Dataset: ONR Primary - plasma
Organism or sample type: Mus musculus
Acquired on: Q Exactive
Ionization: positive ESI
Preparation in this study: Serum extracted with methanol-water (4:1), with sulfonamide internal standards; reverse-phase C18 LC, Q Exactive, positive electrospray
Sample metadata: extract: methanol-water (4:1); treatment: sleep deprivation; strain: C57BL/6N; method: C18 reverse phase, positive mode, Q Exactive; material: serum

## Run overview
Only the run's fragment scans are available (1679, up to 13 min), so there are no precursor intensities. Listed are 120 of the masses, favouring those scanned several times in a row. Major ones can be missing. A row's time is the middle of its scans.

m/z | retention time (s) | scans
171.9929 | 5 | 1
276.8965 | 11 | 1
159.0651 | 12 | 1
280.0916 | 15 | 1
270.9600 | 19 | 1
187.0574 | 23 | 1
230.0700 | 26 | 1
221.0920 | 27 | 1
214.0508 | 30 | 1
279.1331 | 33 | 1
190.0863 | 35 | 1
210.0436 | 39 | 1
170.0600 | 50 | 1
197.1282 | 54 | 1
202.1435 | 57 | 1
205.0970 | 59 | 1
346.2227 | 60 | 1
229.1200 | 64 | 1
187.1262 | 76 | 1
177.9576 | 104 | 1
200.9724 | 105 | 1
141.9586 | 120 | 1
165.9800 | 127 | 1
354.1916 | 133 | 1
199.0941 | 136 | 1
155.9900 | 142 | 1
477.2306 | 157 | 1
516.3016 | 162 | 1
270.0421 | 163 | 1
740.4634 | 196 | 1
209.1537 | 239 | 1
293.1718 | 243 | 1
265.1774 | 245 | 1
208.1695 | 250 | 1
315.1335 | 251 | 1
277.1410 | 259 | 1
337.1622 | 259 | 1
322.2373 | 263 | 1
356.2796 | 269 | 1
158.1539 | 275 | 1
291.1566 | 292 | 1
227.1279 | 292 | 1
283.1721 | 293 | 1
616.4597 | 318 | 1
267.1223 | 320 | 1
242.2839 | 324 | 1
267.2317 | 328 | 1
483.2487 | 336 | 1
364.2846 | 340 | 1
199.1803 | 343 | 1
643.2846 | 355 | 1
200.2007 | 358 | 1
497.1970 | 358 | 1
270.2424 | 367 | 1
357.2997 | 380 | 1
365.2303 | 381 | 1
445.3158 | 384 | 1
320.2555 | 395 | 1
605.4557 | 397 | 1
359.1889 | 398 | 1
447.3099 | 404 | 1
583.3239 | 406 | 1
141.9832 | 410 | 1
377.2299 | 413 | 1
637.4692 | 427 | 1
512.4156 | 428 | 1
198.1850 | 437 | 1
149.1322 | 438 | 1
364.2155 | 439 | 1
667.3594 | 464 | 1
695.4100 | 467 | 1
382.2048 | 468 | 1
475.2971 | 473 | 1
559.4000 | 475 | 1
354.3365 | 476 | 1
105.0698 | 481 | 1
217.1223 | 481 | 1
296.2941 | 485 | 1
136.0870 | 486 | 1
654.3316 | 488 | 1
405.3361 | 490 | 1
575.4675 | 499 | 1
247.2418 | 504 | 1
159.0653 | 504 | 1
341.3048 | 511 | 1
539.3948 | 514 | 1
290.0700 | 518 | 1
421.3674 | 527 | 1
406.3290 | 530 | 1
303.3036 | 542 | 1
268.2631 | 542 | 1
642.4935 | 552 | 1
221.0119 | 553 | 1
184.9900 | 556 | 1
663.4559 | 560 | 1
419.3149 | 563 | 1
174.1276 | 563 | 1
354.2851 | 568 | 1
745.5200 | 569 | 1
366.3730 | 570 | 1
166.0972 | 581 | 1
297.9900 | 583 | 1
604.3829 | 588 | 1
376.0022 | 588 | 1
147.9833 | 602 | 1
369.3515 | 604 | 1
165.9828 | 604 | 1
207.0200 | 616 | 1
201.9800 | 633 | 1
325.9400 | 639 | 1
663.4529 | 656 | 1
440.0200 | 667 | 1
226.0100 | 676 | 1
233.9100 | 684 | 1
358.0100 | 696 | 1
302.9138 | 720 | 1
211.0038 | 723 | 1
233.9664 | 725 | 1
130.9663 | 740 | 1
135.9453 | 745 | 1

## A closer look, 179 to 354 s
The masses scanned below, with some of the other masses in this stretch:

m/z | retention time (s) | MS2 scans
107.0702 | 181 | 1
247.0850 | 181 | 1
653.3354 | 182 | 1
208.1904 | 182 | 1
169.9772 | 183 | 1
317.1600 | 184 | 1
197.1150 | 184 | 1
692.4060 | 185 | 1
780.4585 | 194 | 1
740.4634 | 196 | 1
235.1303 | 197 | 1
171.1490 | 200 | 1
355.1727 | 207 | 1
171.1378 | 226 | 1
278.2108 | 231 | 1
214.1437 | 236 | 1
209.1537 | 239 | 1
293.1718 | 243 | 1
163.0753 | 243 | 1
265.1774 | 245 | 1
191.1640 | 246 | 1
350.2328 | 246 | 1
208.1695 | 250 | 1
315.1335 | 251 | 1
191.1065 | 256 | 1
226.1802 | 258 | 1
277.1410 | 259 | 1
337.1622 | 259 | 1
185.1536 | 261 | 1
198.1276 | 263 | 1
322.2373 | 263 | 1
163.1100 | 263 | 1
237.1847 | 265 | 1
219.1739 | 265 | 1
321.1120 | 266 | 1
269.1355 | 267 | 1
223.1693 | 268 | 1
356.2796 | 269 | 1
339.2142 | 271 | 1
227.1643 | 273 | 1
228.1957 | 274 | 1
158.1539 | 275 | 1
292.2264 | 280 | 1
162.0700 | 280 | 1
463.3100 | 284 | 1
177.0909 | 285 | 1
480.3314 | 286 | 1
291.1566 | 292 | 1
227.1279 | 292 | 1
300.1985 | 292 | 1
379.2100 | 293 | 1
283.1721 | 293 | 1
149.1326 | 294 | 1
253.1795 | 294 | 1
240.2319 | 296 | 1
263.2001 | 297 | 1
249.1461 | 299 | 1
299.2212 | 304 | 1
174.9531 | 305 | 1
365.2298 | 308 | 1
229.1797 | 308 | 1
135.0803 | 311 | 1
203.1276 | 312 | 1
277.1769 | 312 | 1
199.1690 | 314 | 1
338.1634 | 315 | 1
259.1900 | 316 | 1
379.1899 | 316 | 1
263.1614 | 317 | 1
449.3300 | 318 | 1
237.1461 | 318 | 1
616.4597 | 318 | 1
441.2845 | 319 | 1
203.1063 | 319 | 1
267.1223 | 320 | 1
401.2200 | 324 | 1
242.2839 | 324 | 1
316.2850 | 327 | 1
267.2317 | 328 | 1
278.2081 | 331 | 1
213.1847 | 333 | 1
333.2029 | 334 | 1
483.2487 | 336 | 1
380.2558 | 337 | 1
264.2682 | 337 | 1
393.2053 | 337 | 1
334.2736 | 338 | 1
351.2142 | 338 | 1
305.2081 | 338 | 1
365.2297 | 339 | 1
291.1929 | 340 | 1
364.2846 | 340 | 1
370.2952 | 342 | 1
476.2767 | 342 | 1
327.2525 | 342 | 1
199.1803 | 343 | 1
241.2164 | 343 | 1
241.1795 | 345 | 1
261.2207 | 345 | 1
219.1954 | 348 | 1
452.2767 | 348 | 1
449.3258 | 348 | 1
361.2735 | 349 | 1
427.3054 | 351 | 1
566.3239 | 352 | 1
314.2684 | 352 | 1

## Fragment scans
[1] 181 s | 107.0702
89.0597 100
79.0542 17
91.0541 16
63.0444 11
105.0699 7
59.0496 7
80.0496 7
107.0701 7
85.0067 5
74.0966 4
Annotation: [M+H]+ of C4H10O3, probably Diethylene glycol, OCCOCCO. This scan alone may not settle the call.
Candidates for C4H10O3 [M+H]+, with the chance of each:
  0.73 Diethylene glycol, OCCOCCO
  0.27 not listed
Assigned peaks:
  107.0701 = precursor
  89.0597 = C4H9O2+ loss of H2O
  63.0444 = C2H7O2+ loss of C2H4O
  59.0496 = C3H7O+ loss of CH4O2

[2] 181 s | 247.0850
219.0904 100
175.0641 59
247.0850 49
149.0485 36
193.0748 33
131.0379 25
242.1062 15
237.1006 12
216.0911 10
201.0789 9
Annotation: Reads as calcium adduct ion (CaC9H19O5+).

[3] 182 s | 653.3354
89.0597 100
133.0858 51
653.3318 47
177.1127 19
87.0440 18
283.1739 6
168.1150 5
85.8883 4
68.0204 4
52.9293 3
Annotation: C28H54NaO15+; most likely C28H54O15 as [M+Na]+. No structure assigned. Another ion of the same compound would help confirm this.
Assigned peaks:
  653.3318 = precursor
  283.1739 = C12H27O7+
  177.1127 = C8H17O4+
  133.0858 = C6H13O3+
  89.0597 = C4H9O2+
  87.0440 = C4H7O2+

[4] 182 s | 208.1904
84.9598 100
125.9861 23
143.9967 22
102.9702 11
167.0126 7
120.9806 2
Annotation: Best ion formula, uncertain: C10H26NO3+. This spectrum alone may not be enough to confirm it. Much of the strong signal is not assigned to this ion.

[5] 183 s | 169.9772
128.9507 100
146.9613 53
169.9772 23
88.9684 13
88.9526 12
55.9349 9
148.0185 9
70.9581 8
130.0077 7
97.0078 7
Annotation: Reads as inorganic or metal-containing ion.

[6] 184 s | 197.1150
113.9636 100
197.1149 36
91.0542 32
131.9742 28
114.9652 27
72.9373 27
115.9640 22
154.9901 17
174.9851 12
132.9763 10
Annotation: Unassigned.

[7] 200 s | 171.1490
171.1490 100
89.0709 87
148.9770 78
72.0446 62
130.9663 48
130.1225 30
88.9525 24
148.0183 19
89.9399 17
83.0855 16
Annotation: Best ion formula, uncertain: C9H19N2O+.

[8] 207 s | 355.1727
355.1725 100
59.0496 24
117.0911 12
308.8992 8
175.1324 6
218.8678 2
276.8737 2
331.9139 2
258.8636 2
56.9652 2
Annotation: Low-mass fragments fit 117.0911 C6H13O2+, 59.0496 C3H7O+.

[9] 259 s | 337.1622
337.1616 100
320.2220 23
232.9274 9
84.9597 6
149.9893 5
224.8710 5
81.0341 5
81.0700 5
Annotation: Low-mass fragments fit 81.0700 C6H9+, 81.0341 C5H5O+.

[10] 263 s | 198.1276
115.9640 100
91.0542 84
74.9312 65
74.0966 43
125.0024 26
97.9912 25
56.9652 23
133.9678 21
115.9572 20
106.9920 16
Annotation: Best ion formula, uncertain: C14H16N+. This scan alone may not settle the call. Much of the strong signal is not assigned to this ion.

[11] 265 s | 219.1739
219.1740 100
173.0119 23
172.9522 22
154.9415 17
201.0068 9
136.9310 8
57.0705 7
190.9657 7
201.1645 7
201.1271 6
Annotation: The ion is C15H23O+. This scan alone may not settle the call.

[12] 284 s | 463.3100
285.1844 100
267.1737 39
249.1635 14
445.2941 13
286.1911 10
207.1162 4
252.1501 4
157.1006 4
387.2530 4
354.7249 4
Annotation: Tentative formulas, best first: C25H43N4O2S+ 0.22.

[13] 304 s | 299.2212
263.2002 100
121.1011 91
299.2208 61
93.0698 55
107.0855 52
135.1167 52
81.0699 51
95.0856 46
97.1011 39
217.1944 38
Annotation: The ion is C17H31O4+.
Assigned peaks:
  299.2208 = precursor
  263.2002 = C17H27O2+ loss of 2 H2O
  217.1944 = C16H25+
  135.1167 = C10H15+
  121.1011 = C9H13+
  107.0855 = C8H11+
  97.1011 = C7H13+
  95.0856 = C7H11+
  93.0698 = C7H9+
  81.0699 = C6H9+

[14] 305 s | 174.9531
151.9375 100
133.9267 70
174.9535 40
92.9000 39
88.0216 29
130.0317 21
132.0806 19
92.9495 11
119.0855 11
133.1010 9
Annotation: Reads as inorganic or metal-containing ion.

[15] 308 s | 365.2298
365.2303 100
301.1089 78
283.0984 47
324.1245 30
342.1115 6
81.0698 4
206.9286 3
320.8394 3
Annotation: Best ion formula, uncertain: C19H34NaO5+. Another ion of the same compound would help confirm this. Much of the strong signal is not assigned to this ion.

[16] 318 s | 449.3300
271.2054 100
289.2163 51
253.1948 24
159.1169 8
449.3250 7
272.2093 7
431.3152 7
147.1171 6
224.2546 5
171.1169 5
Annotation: Low-mass fragments fit 171.1169 C13H15+, 159.1169 C12H15+, 147.1171 C11H15+.

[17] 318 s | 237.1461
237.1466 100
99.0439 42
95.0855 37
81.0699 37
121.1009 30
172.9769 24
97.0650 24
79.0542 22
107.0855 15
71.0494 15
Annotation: Low-mass fragments fit 99.0439 C5H7O2+, 97.0650 C6H9O+, 95.0855 C7H11+, 81.0699 C6H9+, 71.0494 C4H7O+.

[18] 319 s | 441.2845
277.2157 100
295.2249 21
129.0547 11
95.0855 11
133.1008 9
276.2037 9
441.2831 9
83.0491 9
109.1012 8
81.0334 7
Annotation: Low-mass fragments fit 133.1008 C10H13+, 129.0547 C6H9O3+, 109.1012 C8H13+, 95.0855 C7H11+, 83.0491 C5H7O+, 81.0334 C5H5O+.

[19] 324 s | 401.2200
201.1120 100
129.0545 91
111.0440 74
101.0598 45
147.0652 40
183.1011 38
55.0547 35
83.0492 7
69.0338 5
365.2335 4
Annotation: Possibly a dimer of the ion at 201.1120. Low-mass fragments fit 147.0652 C6H11O4+, 129.0545 C6H9O3+, 111.0440 C6H7O2+, 101.0598 C5H9O2+, 83.0492 C5H7O+, 55.0547 C4H7+.

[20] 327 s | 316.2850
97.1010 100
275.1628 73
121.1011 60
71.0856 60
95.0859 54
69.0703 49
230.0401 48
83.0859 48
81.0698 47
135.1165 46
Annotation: C18H38NO3+; most likely C18H34O3 as [M+NH4]+. No structure assigned.
Candidates for C18H34O3 [M+NH4]+, with the chance of each:
  0.09 10-Oxooctadecanoic acid, CCCCCCCCC(=O)CCCCCCCCC(=O)O
  0.05 12-Oxooctadecanoic acid, CCCCCCC(=O)CCCCCCCCCCC(=O)O
  0.86 not listed
Assigned peaks:
  135.1165 = C10H15+
  121.1011 = C9H13+
  97.1010 = C7H13+
  95.0859 = C7H11+
  83.0859 = C6H11+
  81.0698 = C6H9+
  71.0856 = C5H11+
  69.0703 = C5H9+

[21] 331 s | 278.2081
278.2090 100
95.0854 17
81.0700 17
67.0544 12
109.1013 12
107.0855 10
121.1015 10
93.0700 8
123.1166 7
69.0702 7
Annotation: Best ion formula, uncertain: C15H29NNaO2+. Another ion of the same compound would help confirm this.
Assigned peaks:
  278.2090 = precursor
  123.1166 = C9H15+
  121.1015 = C9H13+
  109.1013 = C8H13+
  107.0855 = C8H11+
  95.0854 = C7H11+
  93.0700 = C7H9+
  81.0700 = C6H9+
  69.0702 = C5H9+
  67.0544 = C5H7+

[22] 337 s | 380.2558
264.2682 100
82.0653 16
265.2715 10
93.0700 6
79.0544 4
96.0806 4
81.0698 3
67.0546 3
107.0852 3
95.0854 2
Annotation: [M+H]+ of SPBP 18:1;O2, C18H38NO5P; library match, given at the level the spectrum supports.
Assigned peaks:
  107.0852 = C8H11+
  96.0806 = C6H10N+
  95.0854 = C7H11+
  93.0700 = C7H9+
  82.0653 = C5H8N+
  81.0698 = C6H9+
  79.0544 = C6H7+
  67.0546 = C5H7+

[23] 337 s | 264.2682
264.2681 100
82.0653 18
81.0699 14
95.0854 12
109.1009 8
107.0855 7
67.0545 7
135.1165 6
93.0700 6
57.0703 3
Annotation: The ion is C18H34N+.
Assigned peaks:
  264.2681 = precursor
  135.1165 = C10H15+
  109.1009 = C8H13+
  107.0855 = C8H11+
  95.0854 = C7H11+
  93.0700 = C7H9+
  82.0653 = C5H8N+
  81.0699 = C6H9+
  67.0545 = C5H7+
  57.0703 = C4H9+

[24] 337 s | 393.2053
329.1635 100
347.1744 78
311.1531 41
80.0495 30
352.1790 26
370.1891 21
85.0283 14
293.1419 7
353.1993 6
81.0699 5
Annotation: Low-mass fragments fit 85.0283 C4H5O2+, 81.0699 C6H9+, 80.0495 C5H6N+.

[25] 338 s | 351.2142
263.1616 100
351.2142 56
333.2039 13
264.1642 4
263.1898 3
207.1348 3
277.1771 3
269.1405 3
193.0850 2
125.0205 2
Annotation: C18H32NaO5+; most likely C18H32O5 as [M+Na]+. No structure assigned.
Assigned peaks:
  351.2142 = precursor
  333.2039 = C18H30NaO4+ loss of H2O
  263.1616 = C14H24NaO3+ loss of C4H8O2

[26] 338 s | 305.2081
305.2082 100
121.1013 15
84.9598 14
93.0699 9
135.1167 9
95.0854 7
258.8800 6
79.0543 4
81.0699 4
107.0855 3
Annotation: The ion is C17H30NaO3+. Another ion of the same compound would help confirm this.
Assigned peaks:
  305.2082 = precursor
  135.1167 = C10H15+
  121.1013 = C9H13+
  107.0855 = C8H11+
  95.0854 = C7H11+
  93.0699 = C7H9+
  81.0699 = C6H9+
  79.0543 = C6H7+

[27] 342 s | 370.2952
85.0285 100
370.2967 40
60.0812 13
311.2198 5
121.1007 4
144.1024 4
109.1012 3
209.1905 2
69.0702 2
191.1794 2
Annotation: acylcarnitine; CAR 14:1; C21H39NO4; [M+H]+. Double-bond position and branching are not determined.
Assigned peaks:
  370.2967 = precursor
  121.1007 = C9H13+
  85.0285 = C4H5O2+
  60.0812 = C3H10N+

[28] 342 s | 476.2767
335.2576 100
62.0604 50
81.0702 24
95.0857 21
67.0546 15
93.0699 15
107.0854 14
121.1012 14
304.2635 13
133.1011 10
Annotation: [M+H]+ of LPE 18:3, C23H42NO7P (rule-based lipid annotation). Double-bond position and branching are not determined.
Assigned peaks:
  335.2576 = C21H35O3+
  304.2635 = C20H34NO+
  133.1011 = C10H13+
  121.1012 = C9H13+
  107.0854 = C8H11+
  95.0857 = C7H11+
  93.0699 = C7H9+
  81.0702 = C6H9+
  67.0546 = C5H7+
  62.0604 = C2H8NO+

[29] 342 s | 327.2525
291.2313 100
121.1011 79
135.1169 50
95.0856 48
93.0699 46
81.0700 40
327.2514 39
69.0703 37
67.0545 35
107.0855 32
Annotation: The ion is C19H35O4+.
Assigned peaks:
  327.2514 = precursor
  291.2313 = C19H31O2+ loss of 2 H2O
  135.1169 = C10H15+
  121.1011 = C9H13+
  107.0855 = C8H11+
  95.0856 = C7H11+
  93.0699 = C7H9+
  81.0700 = C6H9+
  69.0703 = C5H9+
  67.0545 = C5H7+

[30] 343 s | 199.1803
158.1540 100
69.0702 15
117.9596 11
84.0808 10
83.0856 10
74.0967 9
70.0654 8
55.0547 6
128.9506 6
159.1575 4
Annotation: The ion is C11H23N2O+.
Assigned peaks:
  158.1540 = C9H20NO+ loss of C2H3N
  84.0808 = C5H10N+
  83.0856 = C6H11+
  74.0967 = C4H12N+
  70.0654 = C4H8N+
  69.0702 = C5H9+
  55.0547 = C4H7+

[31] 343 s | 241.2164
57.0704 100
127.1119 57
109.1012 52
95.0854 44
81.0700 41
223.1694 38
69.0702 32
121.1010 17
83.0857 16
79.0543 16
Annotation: C15H29O2+; most likely C15H28O2 as [M+H]+. No structure assigned.
Assigned peaks:
  127.1119 = C8H15O+
  121.1010 = C9H13+
  109.1012 = C8H13+
  95.0854 = C7H11+
  83.0857 = C6H11+
  81.0700 = C6H9+
  79.0543 = C6H7+
  69.0702 = C5H9+
  57.0704 = C4H9+

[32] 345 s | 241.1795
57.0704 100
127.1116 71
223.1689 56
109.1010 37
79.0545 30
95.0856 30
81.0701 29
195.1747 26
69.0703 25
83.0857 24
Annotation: C14H25O3+; most likely C14H24O3 as [M+H]+. No structure assigned.
Assigned peaks:
  223.1689 = C14H23O2+ loss of H2O
  195.1747 = C13H23O+ loss of CH2O2
  127.1116 = C8H15O+
  109.1010 = C8H13+
  95.0856 = C7H11+
  83.0857 = C6H11+
  81.0701 = C6H9+
  79.0545 = C6H7+
  69.0703 = C5H9+
  57.0704 = C4H9+

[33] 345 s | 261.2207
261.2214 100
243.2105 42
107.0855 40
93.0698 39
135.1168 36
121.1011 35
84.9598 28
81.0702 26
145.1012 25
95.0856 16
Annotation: The ion is C18H29O+.
Assigned peaks:
  261.2214 = precursor
  243.2105 = C18H27+ loss of H2O
  145.1012 = C11H13+
  135.1168 = C10H15+
  121.1011 = C9H13+
  107.0855 = C8H11+
  95.0856 = C7H11+
  93.0698 = C7H9+
  81.0702 = C6H9+

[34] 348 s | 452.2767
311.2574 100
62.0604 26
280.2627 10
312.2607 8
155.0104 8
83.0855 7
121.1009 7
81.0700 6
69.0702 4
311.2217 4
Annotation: lysophosphatidylethanolamine; LPE 16:1; C21H42NO7P; [M+H]+.
Assigned peaks:
  311.2574 = C19H35O3+
  280.2627 = C18H34NO+
  155.0104 = C3H8O5P+
  121.1009 = C9H13+
  83.0855 = C6H11+
  81.0700 = C6H9+
  62.0604 = C2H8NO+

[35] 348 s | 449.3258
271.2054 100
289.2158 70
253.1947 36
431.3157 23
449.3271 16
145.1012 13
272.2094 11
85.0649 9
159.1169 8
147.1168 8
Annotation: The ion is C27H45O5+. Likely class: Steroids and steroid derivatives.
Assigned peaks:
  449.3271 = precursor
  431.3157 = C27H43O4+ loss of H2O
  289.2158 = C19H29O2+
  271.2054 = C19H27O+
  159.1169 = C12H15+
  147.1168 = C11H15+
  145.1012 = C11H13+
  85.0649 = C5H9O+

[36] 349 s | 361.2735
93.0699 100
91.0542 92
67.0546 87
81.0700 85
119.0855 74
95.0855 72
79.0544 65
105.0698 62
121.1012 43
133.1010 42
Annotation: The ion is C23H37O3+.
Assigned peaks:
  133.1010 = C10H13+
  121.1012 = C9H13+
  119.0855 = C9H11+
  105.0698 = C8H9+
  95.0855 = C7H11+
  93.0699 = C7H9+
  91.0542 = C7H7+
  81.0700 = C6H9+
  79.0544 = C6H7+
  67.0546 = C5H7+

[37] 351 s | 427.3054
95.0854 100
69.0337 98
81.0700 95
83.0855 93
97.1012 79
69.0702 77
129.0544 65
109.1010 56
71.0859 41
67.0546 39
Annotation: The ion is C24H43O6+.
Candidates, with the chance of each:
  0.09 CCCCCC=CCC=CCCCCCCCC(=O)OC(CO)C1OCC(O)C1O as [M+H]+
  0.04 CCCCCCC(O)CC=CCCCCCCCC(=O)OC(CO)C1OCC(O)C1O as [M+H-H2O]+
  0.87 not listed
Assigned peaks:
  129.0544 = C6H9O3+
  109.1010 = C8H13+
  97.1012 = C7H13+
  95.0854 = C7H11+
  83.0855 = C6H11+
  81.0700 = C6H9+
  71.0859 = C5H11+
  69.0702 = C5H9+
  69.0337 = C4H5O+
  67.0546 = C5H7+

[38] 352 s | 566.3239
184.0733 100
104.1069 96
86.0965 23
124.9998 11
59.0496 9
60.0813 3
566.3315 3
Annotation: The ion is C28H50NNaO7P+.
Assigned peaks:
  104.1069 = C5H14NO+
  86.0965 = C5H12N+
  59.0496 = C3H7O+

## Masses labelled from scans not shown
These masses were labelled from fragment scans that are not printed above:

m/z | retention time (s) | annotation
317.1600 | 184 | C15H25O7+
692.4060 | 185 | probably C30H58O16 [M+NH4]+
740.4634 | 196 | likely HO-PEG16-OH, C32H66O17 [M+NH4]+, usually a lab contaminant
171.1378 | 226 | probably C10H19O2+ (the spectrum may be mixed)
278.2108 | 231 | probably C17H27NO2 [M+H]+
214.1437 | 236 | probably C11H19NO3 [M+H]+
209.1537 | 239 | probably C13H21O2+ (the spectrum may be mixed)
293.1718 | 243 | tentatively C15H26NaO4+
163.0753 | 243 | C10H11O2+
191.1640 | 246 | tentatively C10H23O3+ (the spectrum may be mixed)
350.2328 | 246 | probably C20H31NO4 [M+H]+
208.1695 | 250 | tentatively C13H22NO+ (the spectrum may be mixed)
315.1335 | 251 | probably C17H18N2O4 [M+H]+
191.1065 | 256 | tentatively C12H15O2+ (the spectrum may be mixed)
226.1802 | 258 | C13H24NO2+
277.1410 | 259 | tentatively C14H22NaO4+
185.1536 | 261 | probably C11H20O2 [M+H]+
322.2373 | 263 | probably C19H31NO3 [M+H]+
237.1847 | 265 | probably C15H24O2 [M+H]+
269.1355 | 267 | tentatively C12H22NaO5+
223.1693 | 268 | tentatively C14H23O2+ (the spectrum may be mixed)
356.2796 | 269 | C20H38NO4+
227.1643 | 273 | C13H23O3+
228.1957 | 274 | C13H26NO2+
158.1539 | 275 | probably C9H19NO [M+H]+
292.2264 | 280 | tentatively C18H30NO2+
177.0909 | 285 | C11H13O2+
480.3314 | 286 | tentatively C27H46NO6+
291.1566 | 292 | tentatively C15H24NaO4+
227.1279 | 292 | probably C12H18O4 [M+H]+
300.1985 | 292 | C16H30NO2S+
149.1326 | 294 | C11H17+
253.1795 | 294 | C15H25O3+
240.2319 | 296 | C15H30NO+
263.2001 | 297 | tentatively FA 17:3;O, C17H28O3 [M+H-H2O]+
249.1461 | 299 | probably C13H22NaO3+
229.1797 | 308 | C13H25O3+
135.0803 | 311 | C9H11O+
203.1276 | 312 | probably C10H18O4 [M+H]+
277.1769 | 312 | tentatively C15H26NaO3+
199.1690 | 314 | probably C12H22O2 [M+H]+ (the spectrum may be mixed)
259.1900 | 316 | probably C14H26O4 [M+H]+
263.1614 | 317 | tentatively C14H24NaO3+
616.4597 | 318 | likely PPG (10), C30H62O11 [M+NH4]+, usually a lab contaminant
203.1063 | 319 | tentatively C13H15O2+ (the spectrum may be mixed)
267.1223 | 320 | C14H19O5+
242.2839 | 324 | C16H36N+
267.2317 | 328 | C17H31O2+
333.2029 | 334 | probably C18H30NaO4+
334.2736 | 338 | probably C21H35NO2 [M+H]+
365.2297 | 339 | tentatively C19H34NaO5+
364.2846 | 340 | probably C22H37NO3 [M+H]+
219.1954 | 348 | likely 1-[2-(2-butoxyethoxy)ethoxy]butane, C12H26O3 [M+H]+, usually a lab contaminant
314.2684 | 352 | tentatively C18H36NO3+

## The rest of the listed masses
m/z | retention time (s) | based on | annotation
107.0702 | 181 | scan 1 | likely Diethylene glycol, C4H10O3 [M+H]+, usually a lab contaminant
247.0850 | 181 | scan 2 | probably a calcium adduct ion
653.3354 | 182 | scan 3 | probably C28H54O15 [M+Na]+
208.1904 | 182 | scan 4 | tentatively C10H26NO3+ (the spectrum may be mixed)
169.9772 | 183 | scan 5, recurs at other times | probably an inorganic or metal-containing ion (perhaps background, or a peak's tail)
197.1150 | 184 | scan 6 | unknown
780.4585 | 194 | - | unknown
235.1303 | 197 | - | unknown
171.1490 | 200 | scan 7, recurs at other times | tentatively C9H19N2O+ (perhaps background, or a peak's tail)
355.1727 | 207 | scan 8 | unknown
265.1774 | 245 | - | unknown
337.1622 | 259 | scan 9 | unknown
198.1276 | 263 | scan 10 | tentatively C14H16N+ (the spectrum may be mixed)
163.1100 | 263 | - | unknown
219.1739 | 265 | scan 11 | probably C15H23O+
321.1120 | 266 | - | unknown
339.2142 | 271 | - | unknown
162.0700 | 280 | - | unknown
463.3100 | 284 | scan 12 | unknown
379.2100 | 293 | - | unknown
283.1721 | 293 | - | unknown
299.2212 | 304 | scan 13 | C17H31O4+
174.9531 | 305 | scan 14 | probably an inorganic or metal-containing ion
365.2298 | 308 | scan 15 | tentatively C19H34NaO5+ (the spectrum may be mixed)
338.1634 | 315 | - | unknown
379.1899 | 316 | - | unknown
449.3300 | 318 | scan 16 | unknown
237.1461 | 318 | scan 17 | unknown
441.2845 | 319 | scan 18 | unknown
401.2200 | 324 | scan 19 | unknown
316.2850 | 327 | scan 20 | probably C18H34O3 [M+NH4]+
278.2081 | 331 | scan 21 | tentatively C15H29NNaO2+
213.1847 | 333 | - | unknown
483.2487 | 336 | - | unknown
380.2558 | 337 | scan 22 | putatively SPBP 18:1;O2, C18H38NO5P [M+H]+
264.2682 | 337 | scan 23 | C18H34N+
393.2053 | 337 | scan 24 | unknown
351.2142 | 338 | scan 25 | probably C18H32O5 [M+Na]+
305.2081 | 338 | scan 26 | probably C17H30NaO3+
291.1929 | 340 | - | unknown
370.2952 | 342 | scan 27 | CAR 14:1, C21H39NO4 [M+H]+
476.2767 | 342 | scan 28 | LPE 18:3, C23H42NO7P [M+H]+
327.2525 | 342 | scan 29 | C19H35O4+
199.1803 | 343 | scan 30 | C11H23N2O+
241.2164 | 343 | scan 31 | probably C15H28O2 [M+H]+
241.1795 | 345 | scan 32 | probably C14H24O3 [M+H]+
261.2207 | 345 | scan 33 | C18H29O+
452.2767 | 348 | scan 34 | LPE 16:1, C21H42NO7P [M+H]+
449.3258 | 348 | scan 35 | C27H45O5+
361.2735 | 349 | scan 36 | C23H37O3+
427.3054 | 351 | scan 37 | C24H43O6+
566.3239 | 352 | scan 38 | C28H50NNaO7P+